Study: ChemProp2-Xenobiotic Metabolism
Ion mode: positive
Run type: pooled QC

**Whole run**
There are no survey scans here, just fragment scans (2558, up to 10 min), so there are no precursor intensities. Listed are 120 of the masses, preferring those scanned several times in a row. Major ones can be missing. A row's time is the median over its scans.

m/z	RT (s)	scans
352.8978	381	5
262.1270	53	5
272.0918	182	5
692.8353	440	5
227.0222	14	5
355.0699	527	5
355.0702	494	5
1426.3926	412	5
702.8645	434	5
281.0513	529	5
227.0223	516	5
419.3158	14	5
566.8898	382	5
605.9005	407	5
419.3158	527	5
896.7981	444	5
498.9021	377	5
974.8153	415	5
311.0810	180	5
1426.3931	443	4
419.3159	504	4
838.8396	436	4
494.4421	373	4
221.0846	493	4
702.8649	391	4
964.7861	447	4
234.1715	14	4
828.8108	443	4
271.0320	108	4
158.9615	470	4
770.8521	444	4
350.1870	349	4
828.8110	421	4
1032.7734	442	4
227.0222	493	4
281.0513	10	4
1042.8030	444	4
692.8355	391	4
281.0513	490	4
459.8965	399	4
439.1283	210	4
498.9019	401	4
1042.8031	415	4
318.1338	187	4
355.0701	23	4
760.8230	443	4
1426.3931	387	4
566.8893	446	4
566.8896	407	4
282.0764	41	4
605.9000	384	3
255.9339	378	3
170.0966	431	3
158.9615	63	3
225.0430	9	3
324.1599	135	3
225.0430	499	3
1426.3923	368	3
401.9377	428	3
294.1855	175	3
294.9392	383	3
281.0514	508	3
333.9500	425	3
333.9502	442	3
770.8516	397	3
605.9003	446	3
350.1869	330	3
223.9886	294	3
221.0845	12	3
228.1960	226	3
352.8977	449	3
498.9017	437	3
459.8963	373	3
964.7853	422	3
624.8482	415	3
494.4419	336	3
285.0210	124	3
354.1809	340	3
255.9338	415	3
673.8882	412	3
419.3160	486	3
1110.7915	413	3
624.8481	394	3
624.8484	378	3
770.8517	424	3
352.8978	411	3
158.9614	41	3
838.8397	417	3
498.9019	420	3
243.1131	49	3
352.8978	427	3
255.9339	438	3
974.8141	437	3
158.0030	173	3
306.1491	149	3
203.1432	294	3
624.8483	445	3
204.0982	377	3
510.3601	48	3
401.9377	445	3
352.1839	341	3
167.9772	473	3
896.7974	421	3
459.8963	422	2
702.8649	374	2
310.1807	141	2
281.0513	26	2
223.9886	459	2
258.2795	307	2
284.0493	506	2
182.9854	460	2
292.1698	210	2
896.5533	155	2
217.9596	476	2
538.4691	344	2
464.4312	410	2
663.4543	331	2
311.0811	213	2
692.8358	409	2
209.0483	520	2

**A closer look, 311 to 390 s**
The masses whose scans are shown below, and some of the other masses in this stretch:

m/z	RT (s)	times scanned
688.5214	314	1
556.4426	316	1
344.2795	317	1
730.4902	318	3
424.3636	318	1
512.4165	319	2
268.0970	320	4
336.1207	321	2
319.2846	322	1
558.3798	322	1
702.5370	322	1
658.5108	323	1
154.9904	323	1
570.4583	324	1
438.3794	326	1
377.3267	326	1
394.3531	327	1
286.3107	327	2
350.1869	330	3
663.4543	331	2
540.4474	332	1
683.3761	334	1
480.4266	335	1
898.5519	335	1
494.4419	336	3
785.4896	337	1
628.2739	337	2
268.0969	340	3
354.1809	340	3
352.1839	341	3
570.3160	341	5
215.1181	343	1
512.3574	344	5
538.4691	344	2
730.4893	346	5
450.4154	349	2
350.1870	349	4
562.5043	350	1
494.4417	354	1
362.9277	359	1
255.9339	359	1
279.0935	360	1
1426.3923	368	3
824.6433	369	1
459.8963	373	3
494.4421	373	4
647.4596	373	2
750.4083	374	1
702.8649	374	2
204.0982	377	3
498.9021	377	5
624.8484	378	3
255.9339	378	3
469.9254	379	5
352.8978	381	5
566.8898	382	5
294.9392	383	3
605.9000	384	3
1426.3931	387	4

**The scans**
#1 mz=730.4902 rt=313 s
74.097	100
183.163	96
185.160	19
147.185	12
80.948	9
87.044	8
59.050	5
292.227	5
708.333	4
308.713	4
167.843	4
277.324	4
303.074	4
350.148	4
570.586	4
By mass alone: 87.044 C4H7O2+, 59.050 C3H7O+. No confident formula. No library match.

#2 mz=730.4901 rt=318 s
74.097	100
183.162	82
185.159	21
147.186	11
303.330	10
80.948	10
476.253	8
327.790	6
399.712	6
By mass alone: 74.097 C4H12N+. Tentative formulas, best first: C42H68NO9+, score 0.42. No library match.

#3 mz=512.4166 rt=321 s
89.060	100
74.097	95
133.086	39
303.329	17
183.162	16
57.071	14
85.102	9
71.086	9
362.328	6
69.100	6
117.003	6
Tentative composition C26H58NO8+. (p = 0.89). Likely class: Organooxygen compounds.
Peak formulas, by exact mass: 57.071 C4H9+ | 71.086 C5H11+ | 85.102 C6H13+ | 89.060 C4H9O2+ | 133.086 C6H13O3+ | 362.328 C20H44NO4+

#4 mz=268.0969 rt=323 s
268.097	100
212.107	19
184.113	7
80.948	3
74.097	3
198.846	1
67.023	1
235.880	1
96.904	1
Ion formula C16H14NO3+; adduct and structure open. (p = 1.00). Likely class: Coumarins and derivatives.
Peak formulas, by exact mass: 184.113 C13H14N+ (C3O3 lost) | 212.107 C14H14NO+ (C2O2 lost) | 268.097 C16H14NO3+ (precursor)

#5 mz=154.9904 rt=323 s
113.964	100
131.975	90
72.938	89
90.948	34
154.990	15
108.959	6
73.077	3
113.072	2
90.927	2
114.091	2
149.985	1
Likely inorganic or metal-containing ion. (p = 0.80)

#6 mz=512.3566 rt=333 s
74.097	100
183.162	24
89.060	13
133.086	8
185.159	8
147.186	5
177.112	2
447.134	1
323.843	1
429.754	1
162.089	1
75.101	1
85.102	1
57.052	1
By mass alone: 133.086 C6H13O3+, 89.060 C4H9O2+, 74.097 C4H12N+. Tentative formulas, best first: C26H51NNaO7+, score 0.21. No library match.

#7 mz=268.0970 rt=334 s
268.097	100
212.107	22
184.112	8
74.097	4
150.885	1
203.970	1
Tentative composition C16H14NO3+. (p = 0.83). Likely class: Coumarins and derivatives.
Peak formulas, by exact mass: 184.112 C13H14N+ (C3O3 lost) | 212.107 C14H14NO+ (C2O2 lost) | 268.097 C16H14NO3+ (precursor)

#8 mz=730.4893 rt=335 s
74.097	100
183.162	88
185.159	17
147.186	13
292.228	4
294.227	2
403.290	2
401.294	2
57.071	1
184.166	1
Tentative formulas, best first: C42H68NO9+, score 0.60. The first would be C42H67NO9 as [M+H]+. Assuming C42H68NO9+: fragment formulas: 292.228 C18H30NO2+, 74.097 C4H12N+. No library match.

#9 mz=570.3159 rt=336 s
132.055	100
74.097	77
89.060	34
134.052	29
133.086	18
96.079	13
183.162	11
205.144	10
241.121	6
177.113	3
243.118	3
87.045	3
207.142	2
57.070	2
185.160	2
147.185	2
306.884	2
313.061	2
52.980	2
By mass alone: 133.086 C6H13O3+, 89.060 C4H9O2+, 74.097 C4H12N+. Commonly read as 133.086 (polyethylene glycol unit), 89.060 (polyethylene glycol unit), though other structures fit. Tentative formulas, best first: C27H50NNaO8P+, score 0.13. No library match.

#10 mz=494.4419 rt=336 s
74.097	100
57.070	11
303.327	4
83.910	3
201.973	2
By mass alone: 74.097 C4H12N+, 57.070 C4H9+. No confident formula. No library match.

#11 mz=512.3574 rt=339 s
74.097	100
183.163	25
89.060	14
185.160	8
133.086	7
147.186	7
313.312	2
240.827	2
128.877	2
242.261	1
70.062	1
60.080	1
By mass alone: 133.086 C6H13O3+, 89.060 C4H9O2+. No confident formula. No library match.

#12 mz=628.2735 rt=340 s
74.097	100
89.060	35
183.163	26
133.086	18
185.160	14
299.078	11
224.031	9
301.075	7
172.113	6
By mass alone: 133.086 C6H13O3+, 89.060 C4H9O2+, 74.097 C4H12N+. Commonly read as 133.086 (polyethylene glycol unit), 89.060 (polyethylene glycol unit), though other structures fit. No confident formula. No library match.

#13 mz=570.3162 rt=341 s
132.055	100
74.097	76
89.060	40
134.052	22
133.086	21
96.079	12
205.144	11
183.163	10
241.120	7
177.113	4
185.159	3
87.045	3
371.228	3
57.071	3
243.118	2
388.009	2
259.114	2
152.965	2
By mass alone: 133.086 C6H13O3+, 89.060 C4H9O2+. Commonly read as 133.086 (polyethylene glycol unit), 89.060 (polyethylene glycol unit), though other structures fit. No confident formula. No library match.

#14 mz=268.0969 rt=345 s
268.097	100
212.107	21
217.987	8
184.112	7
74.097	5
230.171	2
Tentative composition C16H14NO3+. (p = 0.76).
Peak formulas, by exact mass: 184.112 C13H14N+ (C3O3 lost) | 212.107 C14H14NO+ (C2O2 lost) | 268.097 C16H14NO3+ (precursor)

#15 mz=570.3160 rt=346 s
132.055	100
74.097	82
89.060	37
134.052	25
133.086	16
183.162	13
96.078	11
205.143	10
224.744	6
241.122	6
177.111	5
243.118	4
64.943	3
By mass alone: 133.086 C6H13O3+, 89.060 C4H9O2+. Commonly read as 133.086 (polyethylene glycol unit), 89.060 (polyethylene glycol unit), though other structures fit. No confident formula. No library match.

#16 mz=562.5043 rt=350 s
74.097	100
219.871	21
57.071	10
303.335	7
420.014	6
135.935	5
By mass alone: 74.097 C4H12N+. Tentative formulas, best first: C32H68NO6+, score 0.36. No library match.

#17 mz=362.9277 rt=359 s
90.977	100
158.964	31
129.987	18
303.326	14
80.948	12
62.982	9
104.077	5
Likely salt cluster ion. (p = 0.65)

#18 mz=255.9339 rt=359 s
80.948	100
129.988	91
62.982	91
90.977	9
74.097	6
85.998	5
Likely inorganic or metal-containing ion. (p = 0.80)

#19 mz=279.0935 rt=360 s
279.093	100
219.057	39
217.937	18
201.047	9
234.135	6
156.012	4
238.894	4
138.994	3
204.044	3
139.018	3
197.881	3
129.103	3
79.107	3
Ion formula C18H16OP+; adduct and structure open. A better scan would help confirm this.

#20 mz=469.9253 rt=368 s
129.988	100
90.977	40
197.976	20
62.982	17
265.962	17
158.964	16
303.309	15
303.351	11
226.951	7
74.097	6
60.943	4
Likely inorganic or metal-containing ion. (p = 0.80)

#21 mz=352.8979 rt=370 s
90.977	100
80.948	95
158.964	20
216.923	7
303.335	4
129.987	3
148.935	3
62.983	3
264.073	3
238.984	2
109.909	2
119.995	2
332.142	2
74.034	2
Likely inorganic or metal-containing ion. (p = 0.80)

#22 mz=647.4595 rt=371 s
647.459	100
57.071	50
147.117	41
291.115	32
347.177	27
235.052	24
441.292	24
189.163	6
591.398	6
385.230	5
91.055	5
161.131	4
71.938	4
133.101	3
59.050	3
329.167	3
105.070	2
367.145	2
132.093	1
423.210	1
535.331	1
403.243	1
Tentatively Irgafos 168, CC(C)(C)c1ccc(OP(Oc2ccc(C(C)(C)C)cc2C(C)(C)C)Oc2ccc(C(C)(C)C)cc2C(C)(C)C)c(C(C)(C)C)c1 (C42H63O3P, [M+H]+). (p = 0.51). Likely class: Benzene and substituted derivatives.
Possible structures for C42H63O3P [M+H]+ (probability): Irgafos 168, CC(C)(C)c1ccc(OP(Oc2ccc(C(C)(C)C)cc2C(C)(C)C)Oc2ccc(C(C)(C)C)cc2C(C)(C)C)c(C(C)(C)C)c1 0.51 | tris(3,5-ditert-butylphenyl) phosphite, CC(C)(C)c1cc(OP(Oc2cc(C(C)(C)C)cc(C(C)(C)C)c2)Oc2cc(C(C)(C)C)cc(C(C)(C)C)c2)cc(C(C)(C)C)c1 0.07 | other 0.42
Peak formulas, by exact mass: 57.071 C4H9+ | 91.055 C7H7+ | 105.070 C8H9+ | 133.101 C10H13+ | 147.117 C11H15+ | 189.163 C14H21+ | 235.052 C12H12O3P+ | 291.115 C16H20O3P+ | 347.177 C20H28O3P+ | 591.398 C38H56O3P+ (C4H8 lost) | 647.459 C42H64O3P+ (precursor)

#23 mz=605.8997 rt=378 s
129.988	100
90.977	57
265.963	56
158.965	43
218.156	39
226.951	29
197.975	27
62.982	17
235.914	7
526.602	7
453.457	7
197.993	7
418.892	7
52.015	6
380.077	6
Likely inorganic or metal-containing ion. (p = 0.80)

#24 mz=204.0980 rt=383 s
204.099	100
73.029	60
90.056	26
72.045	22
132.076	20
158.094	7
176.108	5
Tentative composition C7H14N3O4+. (p = 0.82).
Peak formulas, by exact mass: 72.045 C3H6NO+ | 73.029 C3H5O2+ | 90.056 C3H8NO2+ | 132.076 C4H10N3O2+ (C3H4O2 lost) | 158.094 C6H12N3O2+ (CH2O2 lost) | 204.099 C7H14N3O4+ (precursor)

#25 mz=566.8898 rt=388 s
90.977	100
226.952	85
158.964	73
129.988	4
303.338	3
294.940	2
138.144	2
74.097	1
Likely salt cluster ion. (p = 0.80)

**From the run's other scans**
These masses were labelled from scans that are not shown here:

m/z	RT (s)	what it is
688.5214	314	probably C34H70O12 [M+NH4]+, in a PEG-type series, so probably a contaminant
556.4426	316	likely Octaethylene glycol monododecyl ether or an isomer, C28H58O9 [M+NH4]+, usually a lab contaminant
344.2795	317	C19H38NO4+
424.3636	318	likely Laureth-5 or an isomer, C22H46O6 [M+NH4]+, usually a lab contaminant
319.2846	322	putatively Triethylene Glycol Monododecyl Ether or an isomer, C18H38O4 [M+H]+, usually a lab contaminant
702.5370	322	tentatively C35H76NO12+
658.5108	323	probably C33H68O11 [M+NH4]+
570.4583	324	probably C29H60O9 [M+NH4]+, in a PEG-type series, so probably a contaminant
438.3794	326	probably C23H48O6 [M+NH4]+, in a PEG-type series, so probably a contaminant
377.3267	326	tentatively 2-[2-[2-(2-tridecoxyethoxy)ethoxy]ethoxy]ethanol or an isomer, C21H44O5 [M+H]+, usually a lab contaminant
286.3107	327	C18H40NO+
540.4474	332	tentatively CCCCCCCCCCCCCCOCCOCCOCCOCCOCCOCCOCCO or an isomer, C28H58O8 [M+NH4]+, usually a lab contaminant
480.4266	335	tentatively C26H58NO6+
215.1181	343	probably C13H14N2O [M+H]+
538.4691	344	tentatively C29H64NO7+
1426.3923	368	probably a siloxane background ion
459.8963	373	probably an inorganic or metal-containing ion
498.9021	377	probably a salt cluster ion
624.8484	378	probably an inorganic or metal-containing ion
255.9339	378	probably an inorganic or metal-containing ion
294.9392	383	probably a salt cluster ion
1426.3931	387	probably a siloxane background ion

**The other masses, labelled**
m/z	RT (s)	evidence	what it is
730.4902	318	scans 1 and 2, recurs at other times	no label (perhaps background, or a peak's tail)
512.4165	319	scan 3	tentatively C26H58NO8+, in a PEG-type series, so probably a contaminant
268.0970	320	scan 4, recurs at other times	C16H14NO3+ (perhaps background, or a peak's tail)
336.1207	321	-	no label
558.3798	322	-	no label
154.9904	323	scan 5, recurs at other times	probably an inorganic or metal-containing ion (perhaps background, or a peak's tail)
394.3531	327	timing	probably [M+NH4]+ of the molecule that gives 377.3267 (C21H44O5), usually a lab contaminant
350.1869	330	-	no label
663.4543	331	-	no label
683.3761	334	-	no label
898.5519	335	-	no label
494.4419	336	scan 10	no label
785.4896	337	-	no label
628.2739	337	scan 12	no label
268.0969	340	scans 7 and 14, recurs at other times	tentatively C16H14NO3+ (perhaps background, or a peak's tail)
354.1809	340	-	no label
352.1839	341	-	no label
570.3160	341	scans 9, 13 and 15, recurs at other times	no label (perhaps background, or a peak's tail)
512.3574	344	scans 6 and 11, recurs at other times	no label (perhaps background, or a peak's tail)
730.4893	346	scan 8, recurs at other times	no label (perhaps background, or a peak's tail)
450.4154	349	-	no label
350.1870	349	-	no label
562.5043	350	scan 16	no label
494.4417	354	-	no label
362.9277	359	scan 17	probably a salt cluster ion
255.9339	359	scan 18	probably an inorganic or metal-containing ion
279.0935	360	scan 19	probably C18H16OP+
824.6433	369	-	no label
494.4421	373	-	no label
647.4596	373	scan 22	tentatively Irgafos 168, C42H63O3P [M+H]+, usually a lab contaminant
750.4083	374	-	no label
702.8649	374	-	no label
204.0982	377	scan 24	tentatively C7H14N3O4+
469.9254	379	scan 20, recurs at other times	probably an inorganic or metal-containing ion (perhaps background, or a peak's tail)
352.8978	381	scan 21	probably an inorganic or metal-containing ion
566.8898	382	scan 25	probably a salt cluster ion
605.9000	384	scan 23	probably an inorganic or metal-containing ion

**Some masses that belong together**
- At 326 s, 2 masses probably come from one molecule, tentatively 2-[2-[2-(2-tridecoxyethoxy)ethoxy]ethoxy]ethanol or an isomer (C21H44O5), usually a lab contaminant: 377.3267 [M+H]+ and 394.3531 [M+NH4]+.